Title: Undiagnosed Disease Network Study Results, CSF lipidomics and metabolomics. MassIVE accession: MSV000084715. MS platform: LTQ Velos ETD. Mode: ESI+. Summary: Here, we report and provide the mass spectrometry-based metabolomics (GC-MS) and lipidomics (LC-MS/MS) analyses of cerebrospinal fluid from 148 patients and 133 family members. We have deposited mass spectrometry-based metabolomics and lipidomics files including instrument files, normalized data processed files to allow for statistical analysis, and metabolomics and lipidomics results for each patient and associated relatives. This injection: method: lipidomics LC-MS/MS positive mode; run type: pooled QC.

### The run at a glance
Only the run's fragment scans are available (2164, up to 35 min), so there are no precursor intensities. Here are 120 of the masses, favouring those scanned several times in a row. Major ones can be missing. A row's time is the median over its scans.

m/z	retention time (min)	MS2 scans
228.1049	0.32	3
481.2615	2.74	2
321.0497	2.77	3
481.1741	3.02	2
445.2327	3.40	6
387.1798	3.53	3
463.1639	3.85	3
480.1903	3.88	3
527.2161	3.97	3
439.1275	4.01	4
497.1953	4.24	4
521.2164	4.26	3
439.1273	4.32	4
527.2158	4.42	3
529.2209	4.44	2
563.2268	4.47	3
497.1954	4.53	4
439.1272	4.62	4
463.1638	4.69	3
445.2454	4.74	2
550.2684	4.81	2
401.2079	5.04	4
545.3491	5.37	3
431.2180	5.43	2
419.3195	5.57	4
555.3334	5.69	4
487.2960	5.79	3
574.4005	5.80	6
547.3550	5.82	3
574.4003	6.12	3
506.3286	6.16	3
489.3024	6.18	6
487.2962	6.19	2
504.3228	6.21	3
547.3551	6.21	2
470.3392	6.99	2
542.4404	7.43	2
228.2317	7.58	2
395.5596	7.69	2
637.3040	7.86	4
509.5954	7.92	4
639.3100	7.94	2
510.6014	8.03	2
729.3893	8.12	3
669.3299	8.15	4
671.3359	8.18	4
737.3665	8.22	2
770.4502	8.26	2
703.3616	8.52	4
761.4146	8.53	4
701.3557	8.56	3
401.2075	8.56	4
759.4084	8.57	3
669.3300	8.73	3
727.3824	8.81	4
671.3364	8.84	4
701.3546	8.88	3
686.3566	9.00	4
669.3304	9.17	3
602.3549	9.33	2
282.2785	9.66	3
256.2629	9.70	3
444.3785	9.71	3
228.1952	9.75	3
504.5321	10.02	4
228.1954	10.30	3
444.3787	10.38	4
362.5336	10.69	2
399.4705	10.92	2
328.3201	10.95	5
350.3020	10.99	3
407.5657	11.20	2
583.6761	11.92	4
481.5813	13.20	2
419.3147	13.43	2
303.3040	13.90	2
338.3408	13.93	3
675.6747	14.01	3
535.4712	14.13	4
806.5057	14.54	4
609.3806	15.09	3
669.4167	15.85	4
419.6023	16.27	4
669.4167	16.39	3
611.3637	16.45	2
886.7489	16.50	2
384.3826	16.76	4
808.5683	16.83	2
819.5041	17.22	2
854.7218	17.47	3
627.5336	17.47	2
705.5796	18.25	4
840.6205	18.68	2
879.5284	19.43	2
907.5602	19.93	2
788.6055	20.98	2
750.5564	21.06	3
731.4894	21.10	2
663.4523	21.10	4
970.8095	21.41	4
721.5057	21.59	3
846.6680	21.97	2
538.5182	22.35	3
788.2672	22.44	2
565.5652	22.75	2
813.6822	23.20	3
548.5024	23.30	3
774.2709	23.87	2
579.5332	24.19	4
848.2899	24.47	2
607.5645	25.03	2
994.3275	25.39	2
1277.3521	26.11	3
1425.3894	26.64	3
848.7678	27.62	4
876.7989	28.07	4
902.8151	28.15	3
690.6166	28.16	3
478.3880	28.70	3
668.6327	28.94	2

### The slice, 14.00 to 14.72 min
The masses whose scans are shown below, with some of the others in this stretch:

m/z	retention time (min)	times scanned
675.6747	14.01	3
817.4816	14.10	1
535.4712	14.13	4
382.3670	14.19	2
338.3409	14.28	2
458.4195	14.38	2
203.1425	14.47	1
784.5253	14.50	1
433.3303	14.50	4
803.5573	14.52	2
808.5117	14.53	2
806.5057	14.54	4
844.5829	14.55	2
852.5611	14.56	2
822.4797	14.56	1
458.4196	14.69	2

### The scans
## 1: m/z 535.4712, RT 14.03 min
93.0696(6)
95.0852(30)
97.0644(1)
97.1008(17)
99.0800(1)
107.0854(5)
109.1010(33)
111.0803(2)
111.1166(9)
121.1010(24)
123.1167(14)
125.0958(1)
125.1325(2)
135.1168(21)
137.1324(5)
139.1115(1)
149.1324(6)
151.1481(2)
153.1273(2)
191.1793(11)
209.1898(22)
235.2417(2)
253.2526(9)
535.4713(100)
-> The ion is C34H63O4+. Class: Glycerolipids.
Peak assignments: 93.0696: C7H9+; 95.0852: C7H11+; 97.0644: C6H9O+; 97.1008: C7H13+; 99.0800: C6H11O+; 107.0854: C8H11+; 109.1010: C8H13+; 111.0803: C7H11O+; 111.1166: C8H15+; 121.1010: C9H13+; 123.1167: C9H15+; 125.1325: C9H17+; 135.1168: C10H15+; 137.1324: C10H17+; 139.1115: C9H15O+; 149.1324: C11H17+; 151.1481: C11H19+; 153.1273: C10H17O+; 191.1793: C14H23+; 209.1898: C14H25O+; 235.2417: C17H31+; 253.2526: C17H33O+; 535.4713: C34H63O4+ (precursor)

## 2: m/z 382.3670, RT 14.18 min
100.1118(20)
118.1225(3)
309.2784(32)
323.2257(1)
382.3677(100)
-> Ion C24H48NO2+, likely [M+H]+ of C24H47NO2; structure open. Class: Fatty Acyls.
Peak assignments: 100.1118: C6H14N+; 118.1225: C6H16NO+; 309.2784: C20H37O2+ loss of C4H11N; 382.3677: C24H48NO2+ (precursor)

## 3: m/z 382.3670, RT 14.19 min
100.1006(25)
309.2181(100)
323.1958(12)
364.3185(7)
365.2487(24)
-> The ion is C24H48NO2+. A better scan would help confirm this. Some main peaks are unassigned, so the spectrum may be mixed.

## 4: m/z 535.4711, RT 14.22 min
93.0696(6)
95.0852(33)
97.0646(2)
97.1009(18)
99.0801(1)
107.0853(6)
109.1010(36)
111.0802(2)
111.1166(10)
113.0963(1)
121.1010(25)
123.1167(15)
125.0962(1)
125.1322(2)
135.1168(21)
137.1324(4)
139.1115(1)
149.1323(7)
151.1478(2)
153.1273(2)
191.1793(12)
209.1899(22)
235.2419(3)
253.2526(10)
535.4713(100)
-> The ion is C34H63O4+. Class: Glycerolipids.
Peak assignments: 93.0696: C7H9+; 95.0852: C7H11+; 97.0646: C6H9O+; 97.1009: C7H13+; 107.0853: C8H11+; 109.1010: C8H13+; 111.0802: C7H11O+; 111.1166: C8H15+; 121.1010: C9H13+; 123.1167: C9H15+; 125.1322: C9H17+; 135.1168: C10H15+; 137.1324: C10H17+; 139.1115: C9H15O+; 149.1323: C11H17+; 151.1478: C11H19+; 153.1273: C10H17O+; 191.1793: C14H23+; 209.1899: C14H25O+; 235.2419: C17H31+; 253.2526: C17H33O+; 535.4713: C34H63O4+ (precursor)

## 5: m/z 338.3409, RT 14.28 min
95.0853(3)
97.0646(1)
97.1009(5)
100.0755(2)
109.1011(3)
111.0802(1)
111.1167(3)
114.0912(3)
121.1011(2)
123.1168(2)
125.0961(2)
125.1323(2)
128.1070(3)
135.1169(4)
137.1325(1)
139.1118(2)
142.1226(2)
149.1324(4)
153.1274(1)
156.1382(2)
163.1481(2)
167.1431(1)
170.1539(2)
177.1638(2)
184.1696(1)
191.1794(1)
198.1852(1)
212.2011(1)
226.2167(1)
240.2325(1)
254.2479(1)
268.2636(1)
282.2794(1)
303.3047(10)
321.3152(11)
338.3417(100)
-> FA 22:1 amide, C22H43NO, [M+H]+ (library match). The chain is known only by its carbons and double bonds. Belongs to fatty acid amide.
Peak assignments: 97.1009: C7H13+; 109.1011: C8H13+; 111.1167: C8H15+; 114.0912: C6H12NO+; 121.1011: C9H13+; 123.1168: C9H15+; 125.1323: C9H17+; 128.1070: C7H14NO+; 135.1169: C10H15+; 137.1325: C10H17+; 139.1118: C9H15O+ loss of C13H29N; 142.1226: C8H16NO+ loss of C14H28; 149.1324: C11H17+; 153.1274: C10H17O+ loss of C12H27N; 156.1382: C9H18NO+ loss of C13H26; 163.1481: C12H19+; 167.1431: C11H19O+ loss of C11H25N; 170.1539: C10H20NO+ loss of C12H24; 177.1638: C13H21+; 184.1696: C11H22NO+ loss of C11H22; 198.1852: C12H24NO+ loss of C10H20; 212.2011: C13H26NO+ loss of C9H18; 226.2167: C14H28NO+ loss of C8H16; 240.2325: C15H30NO+ loss of C7H14; 254.2479: C16H32NO+ loss of C6H12; 268.2636: C17H34NO+ loss of C5H10; 282.2794: C18H36NO+ loss of C4H8; 303.3047: C22H39+ loss of H2O + NH3; 321.3152: C22H41O+ loss of NH3; 338.3417: C22H44NO+ (precursor)

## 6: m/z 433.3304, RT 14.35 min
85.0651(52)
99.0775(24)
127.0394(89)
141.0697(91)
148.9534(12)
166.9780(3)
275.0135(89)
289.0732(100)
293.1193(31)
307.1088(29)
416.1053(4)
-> Tentative composition C27H45O4+. A better scan would help confirm this. Some main peaks are unassigned, so the spectrum may be mixed.

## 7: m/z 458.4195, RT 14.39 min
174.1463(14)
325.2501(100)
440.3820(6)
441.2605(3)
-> The ion is C27H56NO4+. A better scan would help confirm this. Some main peaks are unassigned, so the spectrum may be mixed.

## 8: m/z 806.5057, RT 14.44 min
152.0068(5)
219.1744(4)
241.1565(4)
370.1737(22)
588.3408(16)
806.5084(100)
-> [M+Na]+ of C48H69N3O6; a weak lead is CC(C)Cc1cc(Cn2c(=O)n(Cc3cc(CC(C)C)c(O)c(C(C)(C)C)c3)c(=O)n(Cc3cc(CC(C)C)c(O)c(C(C)(C)C)c3)c2=O)cc(C(C)(C)C)c1O or something close to it. Class: Benzene and substituted derivatives.
Peak assignments: 152.0068: C3H3N3NaO3+; 219.1744: C15H23O+; 241.1565: C15H22NaO+; 370.1737: C18H25N3NaO4+; 806.5084: C48H69N3NaO6+ (precursor)

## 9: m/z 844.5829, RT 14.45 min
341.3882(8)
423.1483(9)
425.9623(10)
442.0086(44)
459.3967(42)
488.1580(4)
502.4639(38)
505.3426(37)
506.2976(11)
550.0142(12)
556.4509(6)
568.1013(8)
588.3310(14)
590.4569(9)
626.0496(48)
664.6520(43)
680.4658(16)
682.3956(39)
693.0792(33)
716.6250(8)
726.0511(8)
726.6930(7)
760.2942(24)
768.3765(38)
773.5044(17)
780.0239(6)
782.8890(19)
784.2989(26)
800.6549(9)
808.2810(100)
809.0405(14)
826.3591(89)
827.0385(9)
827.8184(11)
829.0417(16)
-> Tentative composition C49H83NO8P+. Some main peaks are unassigned, so the spectrum may be mixed.

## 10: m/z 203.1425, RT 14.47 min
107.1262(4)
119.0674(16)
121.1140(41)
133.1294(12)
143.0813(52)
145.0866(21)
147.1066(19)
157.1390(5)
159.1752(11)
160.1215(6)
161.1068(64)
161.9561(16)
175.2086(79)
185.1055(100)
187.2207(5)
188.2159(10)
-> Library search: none. Formula: undetermined. Small ions: 161.1068 C10H13N2+.

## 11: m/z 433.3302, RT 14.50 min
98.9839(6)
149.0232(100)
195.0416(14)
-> Tentative composition C27H45O4+. Class: Benzene and substituted derivatives.
Peak assignments: 149.0232: C8H5O3+

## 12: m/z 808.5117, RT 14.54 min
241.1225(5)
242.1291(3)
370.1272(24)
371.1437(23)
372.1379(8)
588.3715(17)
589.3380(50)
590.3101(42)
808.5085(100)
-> Tentative composition C48H69N3NaO6+. What was isolated is the M+2 isotope of that ion.

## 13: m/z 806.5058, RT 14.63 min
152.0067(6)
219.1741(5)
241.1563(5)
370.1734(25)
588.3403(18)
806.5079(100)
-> [M+Na]+ of C48H69N3O6; a weak lead is CC(C)Cc1cc(Cn2c(=O)n(Cc3cc(CC(C)C)c(O)c(C(C)(C)C)c3)c(=O)n(Cc3cc(CC(C)C)c(O)c(C(C)(C)C)c3)c2=O)cc(C(C)(C)C)c1O or something close to it. Class: Benzene and substituted derivatives.
Peak assignments: 152.0067: C3H3N3NaO3+; 219.1741: C15H23O+; 241.1563: C15H22NaO+; 370.1734: C18H25N3NaO4+; 588.3403: C33H47N3NaO5+; 806.5079: C48H69N3NaO6+ (precursor)

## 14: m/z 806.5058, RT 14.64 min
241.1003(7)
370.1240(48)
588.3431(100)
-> Tentatively Irganox 3114, CC(C)(C)c1cc(Cn2c(=O)n(Cc3cc(C(C)(C)C)c(O)c(C(C)(C)C)c3)c(=O)n(Cc3cc(C(C)(C)C)c(O)c(C(C)(C)C)c3)c2=O)cc(C(C)(C)C)c1O (C48H69N3O6, [M+Na]+).
Ranked candidates for C48H69N3O6 [M+Na]+: Irganox 3114, CC(C)(C)c1cc(Cn2c(=O)n(Cc3cc(C(C)(C)C)c(O)c(C(C)(C)C)c3)c(=O)n(Cc3cc(C(C)(C)C)c(O)c(C(C)(C)C)c3)c2=O)cc(C(C)(C)C)c1O, p=51%; something else, p=49%
Peak assignments: 241.1003: C19H13+

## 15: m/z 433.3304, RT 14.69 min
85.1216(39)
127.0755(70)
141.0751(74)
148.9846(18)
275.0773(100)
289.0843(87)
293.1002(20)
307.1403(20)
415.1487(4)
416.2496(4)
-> Tentative composition C27H45O4+. A better scan would help confirm this. Some main peaks are unassigned, so the spectrum may be mixed.

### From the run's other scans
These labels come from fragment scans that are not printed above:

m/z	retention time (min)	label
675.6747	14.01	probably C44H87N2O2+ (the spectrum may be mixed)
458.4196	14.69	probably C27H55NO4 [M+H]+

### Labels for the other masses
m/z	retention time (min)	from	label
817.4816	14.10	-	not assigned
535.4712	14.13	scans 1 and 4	C34H63O4+
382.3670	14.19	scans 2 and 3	probably C24H47NO2 [M+H]+
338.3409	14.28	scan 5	putatively FA 22:1 amide, C22H43NO [M+H]+, usually a lab contaminant
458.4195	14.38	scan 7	probably C27H56NO4+ (the spectrum may be mixed)
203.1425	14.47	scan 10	not assigned
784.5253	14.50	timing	probably [M+H]+ of the molecule that gives 806.5057 (C48H69N3O6), usually a lab contaminant
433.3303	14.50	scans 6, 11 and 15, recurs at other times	tentatively C27H45O4+ (the spectrum may be mixed) (perhaps background, or a peak's tail)
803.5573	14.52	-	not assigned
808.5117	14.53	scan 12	perhaps an isotope peak of C48H69N3NaO6+
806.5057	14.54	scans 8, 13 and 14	tentatively CC(C)Cc1cc(Cn2c(=O)n(Cc3cc(CC(C)C)c(O)c(C(C)(C)C)c3)c(=O)n(Cc3cc(CC(C)C)c(O)c(C(C)(C)C)c3)c2=O)cc(C(C)(C)C)c1O or an isomer, C48H69N3O6 [M+Na]+, usually a lab contaminant
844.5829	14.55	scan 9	tentatively C49H83NO8P+ (the spectrum may be mixed)
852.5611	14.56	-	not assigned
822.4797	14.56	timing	probably [M+K]+ of the molecule that gives 806.5057 (C48H69N3O6), usually a lab contaminant

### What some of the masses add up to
- At 14.54 min, 3 masses probably come from one molecule, tentatively CC(C)Cc1cc(Cn2c(=O)n(Cc3cc(CC(C)C)c(O)c(C(C)(C)C)c3)c(=O)n(Cc3cc(CC(C)C)c(O)c(C(C)(C)C)c3)c2=O)cc(C(C)(C)C)c1O or an isomer (C48H69N3O6), usually a lab contaminant: 806.5057 [M+Na]+, 784.5253 [M+H]+ and 822.4797 [M+K]+.